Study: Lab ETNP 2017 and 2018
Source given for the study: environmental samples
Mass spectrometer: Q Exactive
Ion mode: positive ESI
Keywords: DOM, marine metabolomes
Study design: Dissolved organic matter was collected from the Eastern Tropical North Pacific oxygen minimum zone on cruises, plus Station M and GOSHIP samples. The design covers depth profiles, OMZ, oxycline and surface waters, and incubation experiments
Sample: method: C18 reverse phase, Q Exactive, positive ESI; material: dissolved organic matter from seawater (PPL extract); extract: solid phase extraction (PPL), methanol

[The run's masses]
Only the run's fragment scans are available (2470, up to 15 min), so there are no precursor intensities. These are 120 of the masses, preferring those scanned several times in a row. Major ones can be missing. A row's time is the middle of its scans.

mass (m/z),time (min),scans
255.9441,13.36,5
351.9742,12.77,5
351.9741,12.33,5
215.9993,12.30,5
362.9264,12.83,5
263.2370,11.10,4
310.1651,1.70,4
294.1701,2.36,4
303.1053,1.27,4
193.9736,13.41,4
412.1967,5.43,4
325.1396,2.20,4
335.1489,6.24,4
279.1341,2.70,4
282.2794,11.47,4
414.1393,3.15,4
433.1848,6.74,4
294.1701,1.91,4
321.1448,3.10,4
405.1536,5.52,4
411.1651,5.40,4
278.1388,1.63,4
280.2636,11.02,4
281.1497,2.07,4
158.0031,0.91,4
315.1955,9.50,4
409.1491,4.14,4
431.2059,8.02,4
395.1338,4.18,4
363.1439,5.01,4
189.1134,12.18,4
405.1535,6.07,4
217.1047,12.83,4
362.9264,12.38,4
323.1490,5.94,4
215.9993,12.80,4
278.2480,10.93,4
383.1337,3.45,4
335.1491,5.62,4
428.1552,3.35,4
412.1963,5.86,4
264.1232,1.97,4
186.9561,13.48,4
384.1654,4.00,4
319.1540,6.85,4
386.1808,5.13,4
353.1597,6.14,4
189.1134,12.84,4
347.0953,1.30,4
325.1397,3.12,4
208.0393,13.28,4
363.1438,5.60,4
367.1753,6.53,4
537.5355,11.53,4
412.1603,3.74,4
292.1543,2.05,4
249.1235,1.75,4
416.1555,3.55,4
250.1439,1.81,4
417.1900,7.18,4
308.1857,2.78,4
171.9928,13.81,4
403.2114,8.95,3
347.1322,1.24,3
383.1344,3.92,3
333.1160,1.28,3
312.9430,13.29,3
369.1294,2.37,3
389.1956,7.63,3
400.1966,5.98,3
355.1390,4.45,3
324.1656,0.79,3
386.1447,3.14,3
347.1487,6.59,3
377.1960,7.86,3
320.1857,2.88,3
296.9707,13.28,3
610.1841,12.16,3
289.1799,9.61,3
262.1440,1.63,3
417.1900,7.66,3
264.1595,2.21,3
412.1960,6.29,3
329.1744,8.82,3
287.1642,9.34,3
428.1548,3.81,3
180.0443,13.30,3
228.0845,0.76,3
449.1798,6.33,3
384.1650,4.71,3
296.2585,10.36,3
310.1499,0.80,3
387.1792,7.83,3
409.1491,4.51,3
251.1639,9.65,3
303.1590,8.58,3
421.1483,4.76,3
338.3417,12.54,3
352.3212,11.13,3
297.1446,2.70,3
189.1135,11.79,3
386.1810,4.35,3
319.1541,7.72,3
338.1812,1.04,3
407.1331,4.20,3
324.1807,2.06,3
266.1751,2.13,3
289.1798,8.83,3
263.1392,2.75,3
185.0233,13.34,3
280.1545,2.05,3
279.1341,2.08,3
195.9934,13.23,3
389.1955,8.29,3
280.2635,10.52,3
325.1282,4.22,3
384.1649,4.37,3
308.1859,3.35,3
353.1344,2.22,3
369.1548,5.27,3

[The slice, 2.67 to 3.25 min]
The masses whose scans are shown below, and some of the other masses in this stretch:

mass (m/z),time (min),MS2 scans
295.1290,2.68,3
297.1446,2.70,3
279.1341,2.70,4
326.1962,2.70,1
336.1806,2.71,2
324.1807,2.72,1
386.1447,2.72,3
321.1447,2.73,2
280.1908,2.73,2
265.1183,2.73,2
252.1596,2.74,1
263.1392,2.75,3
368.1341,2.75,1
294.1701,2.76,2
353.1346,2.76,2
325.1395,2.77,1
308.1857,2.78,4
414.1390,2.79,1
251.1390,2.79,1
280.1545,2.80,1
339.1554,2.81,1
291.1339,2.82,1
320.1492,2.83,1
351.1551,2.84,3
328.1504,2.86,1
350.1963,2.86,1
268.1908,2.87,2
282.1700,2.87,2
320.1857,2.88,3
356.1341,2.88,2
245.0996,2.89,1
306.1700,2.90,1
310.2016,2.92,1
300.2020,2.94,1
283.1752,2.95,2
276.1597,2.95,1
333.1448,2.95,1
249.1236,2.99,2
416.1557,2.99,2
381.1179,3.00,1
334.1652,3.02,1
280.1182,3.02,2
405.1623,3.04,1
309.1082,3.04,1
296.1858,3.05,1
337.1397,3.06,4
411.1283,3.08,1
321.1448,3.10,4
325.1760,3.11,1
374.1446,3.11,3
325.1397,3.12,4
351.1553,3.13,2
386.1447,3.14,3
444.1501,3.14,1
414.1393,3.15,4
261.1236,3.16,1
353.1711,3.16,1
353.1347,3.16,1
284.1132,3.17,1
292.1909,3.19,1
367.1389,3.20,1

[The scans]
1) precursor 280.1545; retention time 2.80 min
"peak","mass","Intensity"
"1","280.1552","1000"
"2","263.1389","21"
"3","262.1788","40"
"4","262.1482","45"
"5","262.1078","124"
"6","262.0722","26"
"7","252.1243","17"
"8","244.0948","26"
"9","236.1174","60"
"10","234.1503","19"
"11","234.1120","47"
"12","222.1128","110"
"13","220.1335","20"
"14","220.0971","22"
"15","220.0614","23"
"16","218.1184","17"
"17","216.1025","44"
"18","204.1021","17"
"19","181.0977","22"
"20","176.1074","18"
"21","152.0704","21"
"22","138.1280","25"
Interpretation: Ion formula C15H22NO4+; adduct and structure open.

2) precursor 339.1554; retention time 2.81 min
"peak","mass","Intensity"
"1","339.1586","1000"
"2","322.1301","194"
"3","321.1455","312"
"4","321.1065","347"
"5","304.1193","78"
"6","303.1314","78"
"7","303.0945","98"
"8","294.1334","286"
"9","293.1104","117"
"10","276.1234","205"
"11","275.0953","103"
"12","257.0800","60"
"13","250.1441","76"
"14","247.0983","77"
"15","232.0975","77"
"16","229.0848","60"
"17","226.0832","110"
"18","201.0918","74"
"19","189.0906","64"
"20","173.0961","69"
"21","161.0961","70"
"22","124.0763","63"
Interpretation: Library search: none. Formula: undetermined. Precursor loses NH3 to 322.1301, H2O to 321.1455, H2O + NH3 to 304.1193, CH3NO to 294.1334.

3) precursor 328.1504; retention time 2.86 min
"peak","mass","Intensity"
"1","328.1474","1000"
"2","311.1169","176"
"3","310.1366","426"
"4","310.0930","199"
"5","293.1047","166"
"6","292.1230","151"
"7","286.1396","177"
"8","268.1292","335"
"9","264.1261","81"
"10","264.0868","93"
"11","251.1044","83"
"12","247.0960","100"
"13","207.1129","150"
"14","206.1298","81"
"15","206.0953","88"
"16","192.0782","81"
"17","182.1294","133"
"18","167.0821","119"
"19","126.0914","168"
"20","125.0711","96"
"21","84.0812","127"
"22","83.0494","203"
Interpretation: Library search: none. Formula: undetermined. Precursor loses C2H2O to 286.1396, C2H4O2 to 268.1292, C8H13NO5 to 125.0711. By mass alone: 167.0821 C8H11N2O2+, 126.0914 C7H12NO+, 125.0711 C6H9N2O+, 84.0812 C5H10N+, 83.0494 C5H7O+.

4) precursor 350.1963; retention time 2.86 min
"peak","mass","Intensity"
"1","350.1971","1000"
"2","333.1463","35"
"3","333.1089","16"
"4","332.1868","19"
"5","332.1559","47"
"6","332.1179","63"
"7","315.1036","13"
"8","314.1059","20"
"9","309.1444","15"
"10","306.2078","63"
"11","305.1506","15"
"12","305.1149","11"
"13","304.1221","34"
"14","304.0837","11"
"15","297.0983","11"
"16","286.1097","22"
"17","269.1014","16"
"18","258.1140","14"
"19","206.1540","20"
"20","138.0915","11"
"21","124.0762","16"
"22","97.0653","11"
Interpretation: Reads as metal adduct ion. Confidence 0.60.

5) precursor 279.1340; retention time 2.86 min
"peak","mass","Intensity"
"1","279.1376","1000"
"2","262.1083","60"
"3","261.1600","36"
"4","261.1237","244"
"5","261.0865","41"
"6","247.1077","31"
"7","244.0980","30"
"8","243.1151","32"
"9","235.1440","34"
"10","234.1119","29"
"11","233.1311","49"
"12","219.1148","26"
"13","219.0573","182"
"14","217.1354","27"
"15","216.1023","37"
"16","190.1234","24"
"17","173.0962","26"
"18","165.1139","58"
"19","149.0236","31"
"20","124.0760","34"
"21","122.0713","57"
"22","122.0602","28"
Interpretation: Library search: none. Formula: undetermined. Precursor loses NH3 to 262.1083, H2O to 261.1237, CH4O to 247.1077, CO2 to 235.1440. By mass alone: 124.0760 C7H10NO+, 122.0713 C6H8N3+, 122.0602 C7H8NO+.

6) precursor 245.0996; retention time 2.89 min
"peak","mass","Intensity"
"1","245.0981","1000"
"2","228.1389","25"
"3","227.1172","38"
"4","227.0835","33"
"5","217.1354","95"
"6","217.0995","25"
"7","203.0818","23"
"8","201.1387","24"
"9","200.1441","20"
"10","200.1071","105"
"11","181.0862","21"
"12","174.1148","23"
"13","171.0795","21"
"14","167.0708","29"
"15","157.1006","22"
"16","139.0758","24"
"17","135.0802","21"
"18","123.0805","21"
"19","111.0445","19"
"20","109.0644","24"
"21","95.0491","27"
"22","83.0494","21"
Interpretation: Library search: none. Formula: undetermined. By mass alone: 135.0802 C9H11O+, 109.0644 C7H9O+, 95.0491 C6H7O+, 83.0494 C5H7O+.

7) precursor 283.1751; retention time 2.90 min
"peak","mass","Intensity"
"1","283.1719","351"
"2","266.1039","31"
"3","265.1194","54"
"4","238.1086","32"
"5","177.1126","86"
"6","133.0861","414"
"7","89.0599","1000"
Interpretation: Likely Hexaethylene glycol, OCCOCCOCCOCCOCCOCCO (C12H26O7, [M+H]+). Confidence 0.83. Likely class: Organooxygen compounds.
Fragment ions: m/z 177.1126 C8H17O4+ from *CCOCCOCCOCCO; m/z 133.0861 C6H13O3+ from *CCOCCOCCO; m/z 89.0599 C4H9O2+ from *CCOCCO
Candidates for C12H26O7 [M+H]+, with the chance of each: Hexaethylene glycol, OCCOCCOCCOCCOCCOCCO, p=0.83; something else, p=0.17

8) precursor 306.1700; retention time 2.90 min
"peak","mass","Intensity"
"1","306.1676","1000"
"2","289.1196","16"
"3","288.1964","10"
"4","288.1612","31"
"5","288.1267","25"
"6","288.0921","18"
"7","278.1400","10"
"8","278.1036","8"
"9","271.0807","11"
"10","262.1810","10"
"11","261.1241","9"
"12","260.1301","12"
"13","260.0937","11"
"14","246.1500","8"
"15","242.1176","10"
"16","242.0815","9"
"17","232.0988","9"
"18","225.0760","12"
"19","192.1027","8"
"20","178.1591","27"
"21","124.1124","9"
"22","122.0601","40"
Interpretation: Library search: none. Formula: undetermined. Precursor loses C2H4 to 278.1400, CO2 to 262.1810, C2H4O2 to 246.1500. By mass alone: 124.1124 C8H14N+, 122.0601 C7H8NO+.

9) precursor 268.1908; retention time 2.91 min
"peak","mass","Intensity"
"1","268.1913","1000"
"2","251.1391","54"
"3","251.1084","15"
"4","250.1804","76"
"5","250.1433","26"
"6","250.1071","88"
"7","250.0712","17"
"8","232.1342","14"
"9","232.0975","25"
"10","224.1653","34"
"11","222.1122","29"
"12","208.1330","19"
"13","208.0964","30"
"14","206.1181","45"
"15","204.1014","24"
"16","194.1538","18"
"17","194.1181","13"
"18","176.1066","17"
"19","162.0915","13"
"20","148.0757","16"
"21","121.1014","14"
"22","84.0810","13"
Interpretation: Tentative composition C15H26NO3+.

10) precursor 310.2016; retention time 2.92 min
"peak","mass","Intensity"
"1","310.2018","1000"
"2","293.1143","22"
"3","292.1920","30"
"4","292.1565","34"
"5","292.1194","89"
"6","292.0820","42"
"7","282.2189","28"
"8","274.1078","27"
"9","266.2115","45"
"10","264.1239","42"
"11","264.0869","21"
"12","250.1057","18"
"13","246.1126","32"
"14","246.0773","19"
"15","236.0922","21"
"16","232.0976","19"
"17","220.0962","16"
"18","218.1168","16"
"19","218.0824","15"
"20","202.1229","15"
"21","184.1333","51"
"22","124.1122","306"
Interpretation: Tentative composition C17H28NO4+. This scan alone may not settle the call. Confidence 0.74.
Fragment ions: m/z 310.2018 C17H28NO4+ (precursor); m/z 266.2115 C16H28NO2+; m/z 184.1333 C10H18NO2+; m/z 124.1122 C8H14N+

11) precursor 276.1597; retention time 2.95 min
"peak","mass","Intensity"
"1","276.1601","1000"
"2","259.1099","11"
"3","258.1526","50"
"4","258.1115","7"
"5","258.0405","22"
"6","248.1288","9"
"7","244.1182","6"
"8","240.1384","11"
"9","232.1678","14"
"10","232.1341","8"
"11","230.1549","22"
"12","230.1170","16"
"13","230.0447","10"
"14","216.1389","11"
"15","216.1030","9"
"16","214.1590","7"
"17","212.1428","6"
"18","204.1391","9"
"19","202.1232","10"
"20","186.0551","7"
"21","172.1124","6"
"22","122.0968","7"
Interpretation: Tentative composition C16H22NO3+. Confidence 0.80.
Fragment ions: m/z 276.1601 C16H22NO3+ (precursor); m/z 248.1288 C14H18NO3+; m/z 240.1384 C16H18NO+; m/z 232.1341 C14H18NO2+; m/z 230.1549 C15H20NO+; m/z 230.1170 C14H16NO2+; m/z 216.1389 C14H18NO+; m/z 216.1030 C13H14NO2+; m/z 214.1590 C15H20N+; m/z 212.1428 C15H18N+; m/z 204.1391 C13H18NO+; m/z 202.1232 C13H16NO+; m/z 172.1124 C12H14N+; m/z 122.0968 C8H12N+
Candidates for C16H21NO3 [M+H]+, with the chance of each: Annotine, CC12CC34C5CCCN3CC=CC4(O)C1CC5OC2=O, p=0.09; Annotinine, CC1CC23C4CCCN2CC2OC2C13C1CC4OC1=O, p=0.04; O=C1CC2=C(CCCN3CCC4=CCC(O)CC423)CO1, p=0.04; something else, p=0.83

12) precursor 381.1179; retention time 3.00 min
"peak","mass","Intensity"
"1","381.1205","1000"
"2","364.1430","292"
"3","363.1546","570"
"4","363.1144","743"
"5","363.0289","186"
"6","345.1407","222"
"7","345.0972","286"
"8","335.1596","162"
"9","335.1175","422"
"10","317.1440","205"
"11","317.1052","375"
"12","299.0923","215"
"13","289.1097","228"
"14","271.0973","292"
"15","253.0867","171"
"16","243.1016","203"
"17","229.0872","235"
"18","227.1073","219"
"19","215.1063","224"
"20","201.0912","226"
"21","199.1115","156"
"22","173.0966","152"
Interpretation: Ion formula C18H21O9+; adduct and structure open. Possibly formed in the source.

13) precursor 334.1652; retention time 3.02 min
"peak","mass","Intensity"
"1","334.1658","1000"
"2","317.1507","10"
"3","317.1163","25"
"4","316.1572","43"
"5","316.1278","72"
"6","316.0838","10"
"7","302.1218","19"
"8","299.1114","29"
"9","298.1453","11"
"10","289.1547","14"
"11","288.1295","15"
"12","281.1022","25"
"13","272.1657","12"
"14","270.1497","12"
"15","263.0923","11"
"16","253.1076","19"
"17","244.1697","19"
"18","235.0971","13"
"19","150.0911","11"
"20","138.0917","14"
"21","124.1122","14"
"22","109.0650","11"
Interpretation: Tentative composition C18H24NO5+. This scan alone may not settle the call.

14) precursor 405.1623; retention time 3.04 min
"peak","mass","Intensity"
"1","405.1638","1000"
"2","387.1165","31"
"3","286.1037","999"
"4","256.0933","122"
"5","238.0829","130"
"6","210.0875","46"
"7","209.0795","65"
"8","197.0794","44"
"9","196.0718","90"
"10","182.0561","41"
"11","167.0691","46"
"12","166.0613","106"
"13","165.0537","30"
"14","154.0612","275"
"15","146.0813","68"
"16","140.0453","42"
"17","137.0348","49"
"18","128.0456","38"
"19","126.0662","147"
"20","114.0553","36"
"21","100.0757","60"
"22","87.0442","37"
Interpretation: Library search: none. Formula: undetermined. By mass alone: 154.0612 C6H8N3O2+, 146.0813 C6H12NO3+, 126.0662 C5H8N3O+, 100.0757 C5H10NO+.

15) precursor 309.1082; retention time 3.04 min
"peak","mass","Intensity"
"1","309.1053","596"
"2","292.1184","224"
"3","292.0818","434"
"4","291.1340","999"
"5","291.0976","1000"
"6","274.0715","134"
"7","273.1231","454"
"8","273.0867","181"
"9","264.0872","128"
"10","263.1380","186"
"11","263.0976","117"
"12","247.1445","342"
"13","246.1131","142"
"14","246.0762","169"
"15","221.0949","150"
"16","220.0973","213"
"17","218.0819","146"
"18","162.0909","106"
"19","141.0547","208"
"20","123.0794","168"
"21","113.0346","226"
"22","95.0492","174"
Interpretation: Tentative composition C14H17N2O6+. Confidence 0.76.
Fragment ions: m/z 309.1053 C14H17N2O6+ (precursor); m/z 292.0818 C14H14NO6+; m/z 291.0976 C14H15N2O5+; m/z 274.0715 C14H12NO5+; m/z 273.0867 C14H13N2O4+; m/z 264.0872 C13H14NO5+; m/z 246.0762 C13H12NO4+; m/z 220.0973 C12H14NO3+; m/z 218.0819 C12H12NO3+; m/z 162.0909 C10H12NO+; m/z 141.0547 C7H9O3+; m/z 113.0346 C4H5N2O2+; m/z 95.0492 C6H7O+

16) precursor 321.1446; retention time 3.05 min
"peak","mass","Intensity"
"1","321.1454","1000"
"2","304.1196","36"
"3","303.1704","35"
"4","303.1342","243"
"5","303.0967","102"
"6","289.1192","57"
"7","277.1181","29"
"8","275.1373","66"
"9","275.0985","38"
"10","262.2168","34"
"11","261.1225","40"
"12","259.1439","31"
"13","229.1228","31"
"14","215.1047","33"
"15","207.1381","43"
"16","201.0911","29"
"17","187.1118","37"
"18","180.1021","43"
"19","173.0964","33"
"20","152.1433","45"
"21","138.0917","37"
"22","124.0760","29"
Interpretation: C16H21N2O5+; most likely C16H20N2O5 as [M+H]+. No structure assigned. Confidence 0.78.
Fragment ions: m/z 321.1454 C16H21N2O5+ (precursor); m/z 303.1342 C16H19N2O4+; m/z 289.1192 C15H17N2O4+; m/z 277.1181 C14H17N2O4+; m/z 259.1439 C15H19N2O2+; m/z 229.1228 C15H17O2+; m/z 207.1381 C13H19O2+; m/z 201.0911 C13H13O2+; m/z 187.1118 C13H15O+; m/z 180.1021 C10H14NO2+; m/z 173.0964 C12H13O+; m/z 152.1433 C10H18N+; m/z 138.0917 C8H12NO+; m/z 124.0760 C7H10NO+

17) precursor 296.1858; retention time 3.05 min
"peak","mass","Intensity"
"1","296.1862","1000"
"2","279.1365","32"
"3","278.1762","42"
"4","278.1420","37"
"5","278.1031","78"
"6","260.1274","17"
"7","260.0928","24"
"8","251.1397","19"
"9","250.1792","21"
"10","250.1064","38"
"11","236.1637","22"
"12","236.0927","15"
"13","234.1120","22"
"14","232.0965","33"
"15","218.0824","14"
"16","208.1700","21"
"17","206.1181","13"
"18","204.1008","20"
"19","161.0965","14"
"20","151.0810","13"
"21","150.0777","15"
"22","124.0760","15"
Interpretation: Tentative composition C16H26NO4+.

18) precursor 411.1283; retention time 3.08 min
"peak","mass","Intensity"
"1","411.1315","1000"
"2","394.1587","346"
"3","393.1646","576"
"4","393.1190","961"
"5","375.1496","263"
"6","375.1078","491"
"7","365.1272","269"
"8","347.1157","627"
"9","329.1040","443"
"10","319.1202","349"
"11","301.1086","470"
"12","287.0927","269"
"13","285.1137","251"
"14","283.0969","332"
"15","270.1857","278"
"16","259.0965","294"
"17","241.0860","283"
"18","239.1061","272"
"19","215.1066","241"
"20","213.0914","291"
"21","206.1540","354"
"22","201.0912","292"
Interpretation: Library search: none. Formula: undetermined. Precursor loses H2O to 393.1190, 2 H2O to 375.1078.

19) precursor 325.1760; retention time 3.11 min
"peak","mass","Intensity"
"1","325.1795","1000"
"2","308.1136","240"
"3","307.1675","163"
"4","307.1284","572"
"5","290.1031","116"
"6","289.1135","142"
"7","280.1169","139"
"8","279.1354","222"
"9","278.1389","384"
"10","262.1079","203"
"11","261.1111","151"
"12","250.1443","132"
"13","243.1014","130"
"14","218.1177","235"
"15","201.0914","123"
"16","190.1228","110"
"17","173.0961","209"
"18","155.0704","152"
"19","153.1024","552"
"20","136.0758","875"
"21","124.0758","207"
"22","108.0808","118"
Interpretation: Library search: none. Formula: undetermined. Precursor loses C2H6O to 279.1354, C2H5NO2 to 250.1443. By mass alone: 155.0704 C8H11O3+, 153.1024 C8H13N2O+, 136.0758 C8H10NO+, 124.0758 C7H10NO+, 108.0808 C7H10N+.

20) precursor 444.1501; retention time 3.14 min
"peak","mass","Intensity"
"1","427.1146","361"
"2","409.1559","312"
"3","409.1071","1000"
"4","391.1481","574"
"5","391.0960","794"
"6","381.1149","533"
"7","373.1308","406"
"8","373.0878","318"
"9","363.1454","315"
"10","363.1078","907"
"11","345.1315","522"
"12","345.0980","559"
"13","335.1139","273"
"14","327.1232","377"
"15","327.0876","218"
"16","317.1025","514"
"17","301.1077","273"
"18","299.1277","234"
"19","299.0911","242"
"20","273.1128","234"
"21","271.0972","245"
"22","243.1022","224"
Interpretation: Ion formula C19H26NO11+; adduct and structure open. Confidence 1.00.
Fragment ions: m/z 391.1481 C16H25NO10+•; m/z 363.1078 C18H19O8+; m/z 345.0980 C18H17O7+; m/z 317.1025 C17H17O6+; m/z 301.1077 C17H17O5+; m/z 299.1277 C18H19O4+; m/z 299.0911 C17H15O5+; m/z 273.1128 C16H17O4+; m/z 271.0972 C16H15O4+; m/z 243.1022 C15H15O3+

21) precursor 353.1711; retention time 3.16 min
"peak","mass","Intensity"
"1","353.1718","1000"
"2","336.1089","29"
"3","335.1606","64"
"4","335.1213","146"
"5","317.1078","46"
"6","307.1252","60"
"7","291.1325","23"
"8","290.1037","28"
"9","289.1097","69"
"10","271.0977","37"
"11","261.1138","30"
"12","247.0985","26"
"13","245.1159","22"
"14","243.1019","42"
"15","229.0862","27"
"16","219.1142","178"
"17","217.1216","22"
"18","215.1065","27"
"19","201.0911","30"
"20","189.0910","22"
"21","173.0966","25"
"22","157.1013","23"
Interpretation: Tentative composition C17H25N2O6+. This scan alone may not settle the call.

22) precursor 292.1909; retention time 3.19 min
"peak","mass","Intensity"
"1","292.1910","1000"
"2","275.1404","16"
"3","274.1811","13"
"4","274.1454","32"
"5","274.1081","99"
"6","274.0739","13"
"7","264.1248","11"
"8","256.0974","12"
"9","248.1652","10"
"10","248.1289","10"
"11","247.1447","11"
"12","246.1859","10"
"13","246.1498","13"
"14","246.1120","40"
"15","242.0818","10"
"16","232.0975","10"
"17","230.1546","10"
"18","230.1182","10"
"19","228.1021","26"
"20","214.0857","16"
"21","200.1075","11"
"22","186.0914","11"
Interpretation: Tentative composition C17H26NO3+. This scan alone may not settle the call.

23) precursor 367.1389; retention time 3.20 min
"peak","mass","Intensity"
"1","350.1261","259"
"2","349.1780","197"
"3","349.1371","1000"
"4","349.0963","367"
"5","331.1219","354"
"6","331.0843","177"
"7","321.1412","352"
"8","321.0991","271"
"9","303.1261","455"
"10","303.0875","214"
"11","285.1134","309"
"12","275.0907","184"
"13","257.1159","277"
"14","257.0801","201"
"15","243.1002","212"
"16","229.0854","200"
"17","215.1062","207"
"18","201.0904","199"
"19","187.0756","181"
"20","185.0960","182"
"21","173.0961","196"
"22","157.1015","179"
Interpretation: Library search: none. Formula: undetermined. Precursor loses C6H12O6 to 187.0756. By mass alone: 157.1015 C12H13+.

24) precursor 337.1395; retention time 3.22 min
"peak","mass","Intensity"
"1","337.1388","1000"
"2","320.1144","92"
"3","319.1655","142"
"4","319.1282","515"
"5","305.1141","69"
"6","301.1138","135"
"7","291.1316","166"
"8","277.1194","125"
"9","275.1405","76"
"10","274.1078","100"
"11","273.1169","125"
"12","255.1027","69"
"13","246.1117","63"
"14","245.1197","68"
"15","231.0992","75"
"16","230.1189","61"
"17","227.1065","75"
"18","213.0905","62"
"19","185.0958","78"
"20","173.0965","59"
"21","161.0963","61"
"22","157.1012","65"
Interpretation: Tentative composition C16H21N2O6+. Confidence 0.90.
Fragment ions: m/z 337.1388 C16H21N2O6+ (precursor); m/z 319.1282 C16H19N2O5+; m/z 305.1141 C15H17N2O5+; m/z 277.1194 C14H17N2O4+; m/z 274.1078 C15H16NO4+; m/z 246.1117 C14H16NO3+; m/z 227.1065 C15H15O2+; m/z 213.0905 C14H13O2+; m/z 185.0958 C13H13O+; m/z 173.0965 C12H13O+; m/z 161.0963 C11H13O+; m/z 157.1012 C12H13+

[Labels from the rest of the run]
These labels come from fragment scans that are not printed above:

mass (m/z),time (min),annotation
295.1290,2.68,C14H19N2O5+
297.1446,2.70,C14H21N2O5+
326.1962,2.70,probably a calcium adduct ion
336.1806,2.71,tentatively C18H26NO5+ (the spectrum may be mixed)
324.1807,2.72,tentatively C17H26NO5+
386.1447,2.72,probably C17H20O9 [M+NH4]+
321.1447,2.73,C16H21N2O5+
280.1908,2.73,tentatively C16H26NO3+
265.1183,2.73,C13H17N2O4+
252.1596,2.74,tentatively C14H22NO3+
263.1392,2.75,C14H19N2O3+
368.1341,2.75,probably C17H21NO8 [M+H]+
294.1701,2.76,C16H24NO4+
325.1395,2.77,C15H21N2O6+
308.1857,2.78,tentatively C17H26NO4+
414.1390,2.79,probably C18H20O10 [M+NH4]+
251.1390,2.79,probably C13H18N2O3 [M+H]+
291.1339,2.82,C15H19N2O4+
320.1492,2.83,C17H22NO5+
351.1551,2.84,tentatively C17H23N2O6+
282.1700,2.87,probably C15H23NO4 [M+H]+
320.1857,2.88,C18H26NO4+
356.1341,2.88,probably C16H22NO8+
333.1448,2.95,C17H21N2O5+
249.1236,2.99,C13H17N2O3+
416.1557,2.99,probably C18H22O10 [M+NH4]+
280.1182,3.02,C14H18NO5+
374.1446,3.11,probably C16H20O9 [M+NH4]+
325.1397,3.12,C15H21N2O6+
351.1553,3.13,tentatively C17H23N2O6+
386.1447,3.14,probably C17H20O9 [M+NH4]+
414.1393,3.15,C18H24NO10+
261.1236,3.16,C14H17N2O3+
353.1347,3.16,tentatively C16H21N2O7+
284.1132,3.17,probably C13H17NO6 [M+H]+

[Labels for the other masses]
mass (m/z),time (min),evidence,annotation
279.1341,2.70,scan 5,unknown
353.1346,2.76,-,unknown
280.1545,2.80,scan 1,probably C15H22NO4+
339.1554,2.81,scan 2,unknown
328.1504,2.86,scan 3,unknown
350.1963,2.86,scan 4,probably a metal adduct ion
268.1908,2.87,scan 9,tentatively C15H26NO3+
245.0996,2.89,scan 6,unknown
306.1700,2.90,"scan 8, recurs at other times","unknown (perhaps background, or a peak's tail)"
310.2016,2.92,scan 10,tentatively C17H28NO4+
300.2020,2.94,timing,"probably [M+NH4]+ of the molecule that gives 283.1752 (likely Hexaethylene glycol), usually a lab contaminant"
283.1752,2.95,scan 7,"likely Hexaethylene glycol, C12H26O7 [M+H]+, usually a lab contaminant"
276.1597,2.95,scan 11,tentatively C16H22NO3+
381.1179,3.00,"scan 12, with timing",probably [M+H-H2O]+ of the molecule that gives 416.1557 (C18H22O10)
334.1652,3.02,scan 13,tentatively C18H24NO5+
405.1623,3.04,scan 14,unknown
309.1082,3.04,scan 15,tentatively C14H17N2O6+
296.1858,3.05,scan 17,tentatively C16H26NO4+
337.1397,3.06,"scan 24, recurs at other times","tentatively C16H21N2O6+ (perhaps background, or a peak's tail)"
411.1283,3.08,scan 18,unknown
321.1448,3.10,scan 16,probably C16H20N2O5 [M+H]+
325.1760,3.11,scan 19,unknown
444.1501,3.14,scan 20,C19H26NO11+
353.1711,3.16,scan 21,tentatively C17H25N2O6+
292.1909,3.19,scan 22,tentatively C17H26NO3+
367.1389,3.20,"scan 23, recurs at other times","unknown (perhaps background, or a peak's tail)"

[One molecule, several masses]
- At 2.95 min, 2 masses probably come from one molecule, likely Hexaethylene glycol (C12H26O7), usually a lab contaminant: 283.1752 [M+H]+ and 300.2020 [M+NH4]+.
- At 2.99 min, 2 masses probably come from one molecule, C18H22O10: 416.1557 [M+NH4]+ and 381.1179 [M+H-H2O]+.